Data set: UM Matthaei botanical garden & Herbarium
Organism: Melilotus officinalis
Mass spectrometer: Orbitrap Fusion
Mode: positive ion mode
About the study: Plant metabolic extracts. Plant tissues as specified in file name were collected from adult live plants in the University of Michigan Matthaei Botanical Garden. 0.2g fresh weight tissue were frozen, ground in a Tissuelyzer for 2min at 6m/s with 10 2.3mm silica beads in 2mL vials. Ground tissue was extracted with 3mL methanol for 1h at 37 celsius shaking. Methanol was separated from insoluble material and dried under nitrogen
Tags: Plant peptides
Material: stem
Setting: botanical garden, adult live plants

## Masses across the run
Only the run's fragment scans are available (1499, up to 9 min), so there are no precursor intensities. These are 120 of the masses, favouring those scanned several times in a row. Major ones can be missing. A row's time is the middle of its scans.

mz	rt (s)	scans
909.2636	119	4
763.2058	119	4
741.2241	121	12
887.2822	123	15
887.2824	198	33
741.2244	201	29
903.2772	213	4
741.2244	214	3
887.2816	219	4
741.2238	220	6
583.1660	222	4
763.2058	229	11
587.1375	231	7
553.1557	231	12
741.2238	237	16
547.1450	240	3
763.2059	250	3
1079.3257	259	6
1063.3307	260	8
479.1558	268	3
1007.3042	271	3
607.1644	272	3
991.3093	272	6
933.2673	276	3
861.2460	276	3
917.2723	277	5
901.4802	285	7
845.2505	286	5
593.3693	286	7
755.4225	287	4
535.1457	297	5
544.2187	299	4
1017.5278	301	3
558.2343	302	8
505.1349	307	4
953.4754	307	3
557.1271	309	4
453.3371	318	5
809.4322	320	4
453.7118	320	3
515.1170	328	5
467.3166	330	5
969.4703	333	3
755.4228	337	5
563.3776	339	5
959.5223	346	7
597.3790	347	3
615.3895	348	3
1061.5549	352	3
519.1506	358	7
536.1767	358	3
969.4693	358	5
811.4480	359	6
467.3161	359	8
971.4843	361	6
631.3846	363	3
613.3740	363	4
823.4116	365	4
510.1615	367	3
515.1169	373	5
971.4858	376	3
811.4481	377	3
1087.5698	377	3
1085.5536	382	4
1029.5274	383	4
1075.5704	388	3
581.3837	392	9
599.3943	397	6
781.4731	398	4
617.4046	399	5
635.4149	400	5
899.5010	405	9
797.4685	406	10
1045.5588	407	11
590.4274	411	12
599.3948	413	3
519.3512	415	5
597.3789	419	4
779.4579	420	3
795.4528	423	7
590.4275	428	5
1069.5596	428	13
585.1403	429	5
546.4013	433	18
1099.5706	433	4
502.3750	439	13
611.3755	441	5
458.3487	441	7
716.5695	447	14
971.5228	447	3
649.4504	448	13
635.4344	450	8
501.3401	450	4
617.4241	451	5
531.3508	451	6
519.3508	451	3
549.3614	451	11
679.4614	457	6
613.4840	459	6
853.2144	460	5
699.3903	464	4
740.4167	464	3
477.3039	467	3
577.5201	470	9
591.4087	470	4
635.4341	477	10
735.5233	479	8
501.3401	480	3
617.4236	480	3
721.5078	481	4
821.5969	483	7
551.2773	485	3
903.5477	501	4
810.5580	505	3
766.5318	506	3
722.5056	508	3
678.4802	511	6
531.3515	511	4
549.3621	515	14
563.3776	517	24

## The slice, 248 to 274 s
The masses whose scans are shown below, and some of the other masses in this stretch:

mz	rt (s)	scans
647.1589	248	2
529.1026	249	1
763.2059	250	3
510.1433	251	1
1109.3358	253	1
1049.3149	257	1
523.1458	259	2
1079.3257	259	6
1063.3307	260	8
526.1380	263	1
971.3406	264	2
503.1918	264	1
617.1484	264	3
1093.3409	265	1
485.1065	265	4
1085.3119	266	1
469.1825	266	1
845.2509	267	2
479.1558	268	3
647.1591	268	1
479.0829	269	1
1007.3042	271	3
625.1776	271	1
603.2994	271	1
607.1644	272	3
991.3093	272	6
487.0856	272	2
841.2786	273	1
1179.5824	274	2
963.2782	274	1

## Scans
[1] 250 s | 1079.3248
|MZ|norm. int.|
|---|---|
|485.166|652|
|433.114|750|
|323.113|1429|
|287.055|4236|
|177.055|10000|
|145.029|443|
Composition C49H59O27+; not identified further. Confidence 0.95. Class: Flavonoids. A better scan would help confirm this.

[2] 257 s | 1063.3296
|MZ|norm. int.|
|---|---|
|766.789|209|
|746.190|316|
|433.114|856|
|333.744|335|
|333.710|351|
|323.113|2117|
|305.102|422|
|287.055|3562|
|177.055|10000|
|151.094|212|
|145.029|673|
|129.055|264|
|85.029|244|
Fragments: 433.114 C21H21O10+, 323.113 C16H19O7+, 305.102 C16H17O6+, 287.055 C15H11O6+, 177.055 C10H9O3+, 145.029 C9H5O2+. Ion C49H59O26+, likely [M+H]+ of C49H58O26; structure open. Confidence 0.94. Class: Flavonoids.
Ranked candidates for C49H58O26 [M+H]+:
  COc1cc(C=CC(=O)OC2C(O)C(COC3OC(C)C(O)C(O)C3O)OC(Oc3c(-c4ccc(O)cc4)oc4cc(OC5OC(C)C(O)C(O)C5O)cc(O)c4c3=O)C2OC2OC(C)C(O)C(O)C2O)ccc1O (15%)
  COc1cc(C=CC(=O)OC2C(C)OC(OCC3OC(Oc4c(-c5ccc(O)cc5)oc5cc(OC6OC(C)C(O)C(O)C6O)cc(O)c5c4=O)C(OC4OC(C)C(O)C(O)C4O)C(O)C3O)C(O)C2O)ccc1O (in silico) (13%)
  COc1cc(C=CC(=O)OC2C(COC3OC(C)C(O)C(O)C3O)OC(Oc3c(-c4ccc(O)cc4)oc4cc(OC5OC(C)C(O)C(O)C5O)cc(O)c4c3=O)C(OC3OC(C)C(O)C(O)C3O)C2O)ccc1O (9%)
  other (63%)

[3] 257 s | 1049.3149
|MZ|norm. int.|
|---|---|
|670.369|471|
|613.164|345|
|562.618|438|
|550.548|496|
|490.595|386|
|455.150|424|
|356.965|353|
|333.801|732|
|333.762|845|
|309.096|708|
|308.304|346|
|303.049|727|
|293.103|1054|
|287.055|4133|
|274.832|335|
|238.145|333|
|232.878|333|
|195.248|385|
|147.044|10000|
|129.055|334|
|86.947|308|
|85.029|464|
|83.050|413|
[M+H]+ of C48H56O26; a weak lead is CC1OC(Oc2cc(O)c3c(=O)c(OC4OC(C)C(O)C(OC5OC(COC(=O)C=Cc6ccc(O)cc6)C(O)C(O)C5O)C4OC4OC(CO)C(O)C(O)C4O)c(-c4ccc(O)cc4)oc3c2)C(O)C(O)C1O or something close to it. Confidence 0.52. Class: Flavonoids.

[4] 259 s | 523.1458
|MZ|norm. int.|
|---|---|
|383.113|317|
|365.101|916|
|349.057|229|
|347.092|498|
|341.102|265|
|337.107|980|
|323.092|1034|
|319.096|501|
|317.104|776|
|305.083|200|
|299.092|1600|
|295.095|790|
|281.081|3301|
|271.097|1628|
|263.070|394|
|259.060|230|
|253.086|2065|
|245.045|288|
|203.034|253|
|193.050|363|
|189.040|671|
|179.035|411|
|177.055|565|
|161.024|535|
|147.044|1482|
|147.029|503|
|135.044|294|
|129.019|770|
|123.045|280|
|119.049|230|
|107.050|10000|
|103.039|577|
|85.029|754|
Fragments: 281.081 C17H13O4+, 253.086 C16H13O3+, 107.050 C7H7O+. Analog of Coatlin A (O=C(c1ccc(O)c(C2OC(CO)C(O)C(O)C2O)c1O)C(O)Cc1ccc(O)cc1); mass difference +86.0004, +C3H2O3. Ion C24H27O13+, neutral C24H26O13. The formula is firmer than the structure.

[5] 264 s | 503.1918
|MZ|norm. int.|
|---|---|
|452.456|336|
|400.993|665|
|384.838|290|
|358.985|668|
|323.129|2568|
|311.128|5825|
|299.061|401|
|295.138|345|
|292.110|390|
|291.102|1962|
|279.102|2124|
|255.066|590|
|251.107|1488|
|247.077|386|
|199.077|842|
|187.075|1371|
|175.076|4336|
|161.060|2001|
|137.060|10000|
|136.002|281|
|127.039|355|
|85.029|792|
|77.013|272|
Composition C26H31O10+; not identified further. Confidence 1.00.

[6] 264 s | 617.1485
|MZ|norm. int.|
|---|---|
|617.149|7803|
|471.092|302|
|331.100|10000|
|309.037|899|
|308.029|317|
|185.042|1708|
Likely kaempferol-3-O-rutinoside, CC1OC(OCC2OC(Oc3c(-c4ccc(O)cc4)oc4cc(O)cc(O)c4c3=O)C(O)C(O)C2O)C(O)C(O)C1O or a close isomer (C27H30O15, [M+Na]+). Confidence 0.83. Class: Flavonoids.

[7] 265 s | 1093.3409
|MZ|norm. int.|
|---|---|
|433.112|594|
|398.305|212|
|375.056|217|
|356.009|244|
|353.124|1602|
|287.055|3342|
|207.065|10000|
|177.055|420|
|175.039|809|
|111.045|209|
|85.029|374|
Ion formula probably C50H61O27+. A better scan would help confirm this. Confidence 0.75.

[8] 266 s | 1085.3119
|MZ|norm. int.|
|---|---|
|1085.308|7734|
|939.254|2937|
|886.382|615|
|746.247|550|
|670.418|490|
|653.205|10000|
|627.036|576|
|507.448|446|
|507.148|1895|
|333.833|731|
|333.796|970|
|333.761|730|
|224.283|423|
[M+Na]+ of C49H58O26; a weak lead is COc1cc(C=CC(=O)OC2C(COC3OC(C)C(O)C(O)C3O)OC(Oc3c(-c4ccc(O)cc4)oc4cc(OC5OC(C)C(O)C(O)C5O)cc(O)c4c3=O)C(OC3OC(C)C(O)C(O)C3O)C2O)ccc1O or something close to it. Confidence 0.52. Class: Flavonoids. Another ion of the same compound would help confirm this.

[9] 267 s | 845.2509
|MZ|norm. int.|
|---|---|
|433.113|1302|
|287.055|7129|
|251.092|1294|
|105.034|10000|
Fragments: 433.113 C21H21O10+, 287.055 C15H11O6+, 251.092 C13H15O5+, 105.034 C7H5O+. Composition C40H45O20+; not identified further. Confidence 0.99. Class: Flavonoids.

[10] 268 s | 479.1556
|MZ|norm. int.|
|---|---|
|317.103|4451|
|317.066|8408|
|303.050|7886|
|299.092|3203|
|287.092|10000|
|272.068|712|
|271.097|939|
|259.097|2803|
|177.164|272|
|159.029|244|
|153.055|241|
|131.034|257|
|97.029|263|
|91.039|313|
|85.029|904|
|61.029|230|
Peaks explained: 317.066 C16H13O7+, 287.092 C16H15O5+. Composition C23H27O11+; not identified further. Confidence 0.96.

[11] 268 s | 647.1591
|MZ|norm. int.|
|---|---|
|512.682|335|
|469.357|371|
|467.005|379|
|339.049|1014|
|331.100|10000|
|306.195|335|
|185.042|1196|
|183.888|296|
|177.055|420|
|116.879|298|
Peaks explained: 331.100 C12H20NaO9+, 185.042 C6H10NaO5+. Likely isorhamnetin-3-O-rutinoside, COc1cc(-c2oc3cc(O)cc(O)c3c(=O)c2OC2OC(COC3OC(C)C(O)C(O)C3O)C(O)C(O)C2O)ccc1O or a close isomer (C28H32O16, [M+Na]+). Confidence 0.85. Class: Flavonoids.

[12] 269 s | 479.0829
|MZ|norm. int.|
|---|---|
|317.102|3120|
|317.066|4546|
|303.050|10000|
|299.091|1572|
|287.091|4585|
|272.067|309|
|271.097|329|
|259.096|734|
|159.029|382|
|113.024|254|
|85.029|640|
Peaks explained: 317.102 C17H17O6+, 317.066 C16H13O7+, 303.050 C15H11O7+, 287.091 C16H15O5+. Quercetin-3-O-glucuronide, O=C(O)C1OC(Oc2c(-c3ccc(O)c(O)c3)oc3cc(O)cc(O)c3c2=O)C(O)C(O)C1O or a close isomer (C21H18O13, [M+H]+). Confidence 0.91. Class: Flavonoids.
Ranked candidates for C21H18O13 [M+H]+:
  Quercetin-3-O-glucuronide, O=C(O)C1OC(Oc2c(-c3ccc(O)c(O)c3)oc3cc(O)cc(O)c3c2=O)C(O)C(O)C1O (40%)
  other (60%)

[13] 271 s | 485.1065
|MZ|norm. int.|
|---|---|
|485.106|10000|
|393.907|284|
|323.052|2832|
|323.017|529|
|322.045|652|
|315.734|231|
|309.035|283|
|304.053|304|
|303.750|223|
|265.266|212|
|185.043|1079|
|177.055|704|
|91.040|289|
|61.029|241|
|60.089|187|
Fragments: 323.052 C16H12NaO6+, 323.017 C15H8NaO7+, 185.043 C6H10NaO5+, 177.055 C10H9O3+, 91.040 C3H7O3+, 61.029 C2H5O2+. Composition C22H22NaO11+; not identified further. Confidence 1.00.
Ranked candidates for C22H22O11 [M+Na]+:
  Tectoridin, COc1c(OC2OC(CO)C(O)C(O)C2O)cc2occ(-c3ccc(O)cc3)c(=O)c2c1O (12%)
  Homoplantaginin, COc1c(OC2OC(CO)C(O)C(O)C2O)cc2oc(-c3ccc(O)cc3)cc(=O)c2c1O (10%)
  COc1cc(O)c2c(=O)c(-c3ccc(O)cc3OC3OC(CO)C(O)C(O)C3O)coc2c1 (5%)
  other (73%)

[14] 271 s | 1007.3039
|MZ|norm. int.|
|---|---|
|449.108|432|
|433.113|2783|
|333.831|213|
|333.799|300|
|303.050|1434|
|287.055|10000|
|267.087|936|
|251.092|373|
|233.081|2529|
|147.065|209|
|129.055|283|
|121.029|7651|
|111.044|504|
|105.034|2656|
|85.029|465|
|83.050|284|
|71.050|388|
Composition C46H55O25+; not identified further. Confidence 0.99. Class: Flavonoids.

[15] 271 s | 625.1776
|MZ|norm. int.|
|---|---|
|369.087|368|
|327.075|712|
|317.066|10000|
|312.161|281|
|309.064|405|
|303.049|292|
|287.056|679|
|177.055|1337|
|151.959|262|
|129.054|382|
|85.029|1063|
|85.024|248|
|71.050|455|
Appears at about the same time as scan 11, and together they fit one molecule, C28H32O16, as [M+Na]+ there and [M+H]+ here. So this ion is probably C28H33O16+.

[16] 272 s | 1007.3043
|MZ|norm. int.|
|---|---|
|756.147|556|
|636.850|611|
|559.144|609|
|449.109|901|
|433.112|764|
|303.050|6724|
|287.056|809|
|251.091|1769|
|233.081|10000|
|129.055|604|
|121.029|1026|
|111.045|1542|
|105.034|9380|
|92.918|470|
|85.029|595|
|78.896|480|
Ion C46H55O25+, likely [M+H]+ of C46H54O25; structure open. Confidence 0.89. Class: Flavonoids. A better scan would help confirm this.

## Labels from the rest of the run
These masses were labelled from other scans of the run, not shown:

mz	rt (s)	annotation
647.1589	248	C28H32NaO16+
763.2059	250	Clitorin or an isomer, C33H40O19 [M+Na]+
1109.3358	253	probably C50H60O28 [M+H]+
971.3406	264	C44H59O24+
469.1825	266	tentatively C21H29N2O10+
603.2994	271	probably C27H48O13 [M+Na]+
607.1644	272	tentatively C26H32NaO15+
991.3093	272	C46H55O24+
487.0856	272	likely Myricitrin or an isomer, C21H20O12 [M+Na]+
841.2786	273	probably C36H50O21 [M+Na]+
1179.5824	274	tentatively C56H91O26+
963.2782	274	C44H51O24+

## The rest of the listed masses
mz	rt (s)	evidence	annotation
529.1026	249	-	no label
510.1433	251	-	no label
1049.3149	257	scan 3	tentatively CC1OC(Oc2cc(O)c3c(=O)c(OC4OC(C)C(O)C(OC5OC(COC(=O)C=Cc6ccc(O)cc6)C(O)C(O)C5O)C4OC4OC(CO)C(O)C(O)C4O)c(-c4ccc(O)cc4)oc3c2)C(O)C(O)C1O or an isomer, C48H56O26 [M+H]+
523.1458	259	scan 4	C24H27O13+
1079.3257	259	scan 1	probably C49H59O27+
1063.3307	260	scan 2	probably C49H58O26 [M+H]+
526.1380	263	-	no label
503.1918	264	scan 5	C26H31O10+
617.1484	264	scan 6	likely kaempferol-3-O-rutinoside or an isomer, C27H30O15 [M+Na]+
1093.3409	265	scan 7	tentatively C50H61O27+
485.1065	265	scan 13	C22H22NaO11+
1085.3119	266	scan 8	tentatively COc1cc(C=CC(=O)OC2C(COC3OC(C)C(O)C(O)C3O)OC(Oc3c(-c4ccc(O)cc4)oc4cc(OC5OC(C)C(O)C(O)C5O)cc(O)c4c3=O)C(OC3OC(C)C(O)C(O)C3O)C2O)ccc1O or an isomer, C49H58O26 [M+Na]+
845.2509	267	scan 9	C40H45O20+
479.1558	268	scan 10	C23H27O11+
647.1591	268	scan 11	likely isorhamnetin-3-O-rutinoside or an isomer, C28H32O16 [M+Na]+
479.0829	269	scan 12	Quercetin-3-O-glucuronide or an isomer, C21H18O13 [M+H]+
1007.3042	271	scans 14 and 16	probably C46H54O25 [M+H]+
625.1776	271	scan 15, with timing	probably [M+H]+ of the molecule that gives 647.1591 (likely isorhamnetin-3-O-rutinoside or an isomer)

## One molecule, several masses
- At 268 s, 2 masses probably come from one molecule, likely isorhamnetin-3-O-rutinoside or an isomer (C28H32O16): 647.1591 [M+Na]+ and 625.1776 [M+H]+.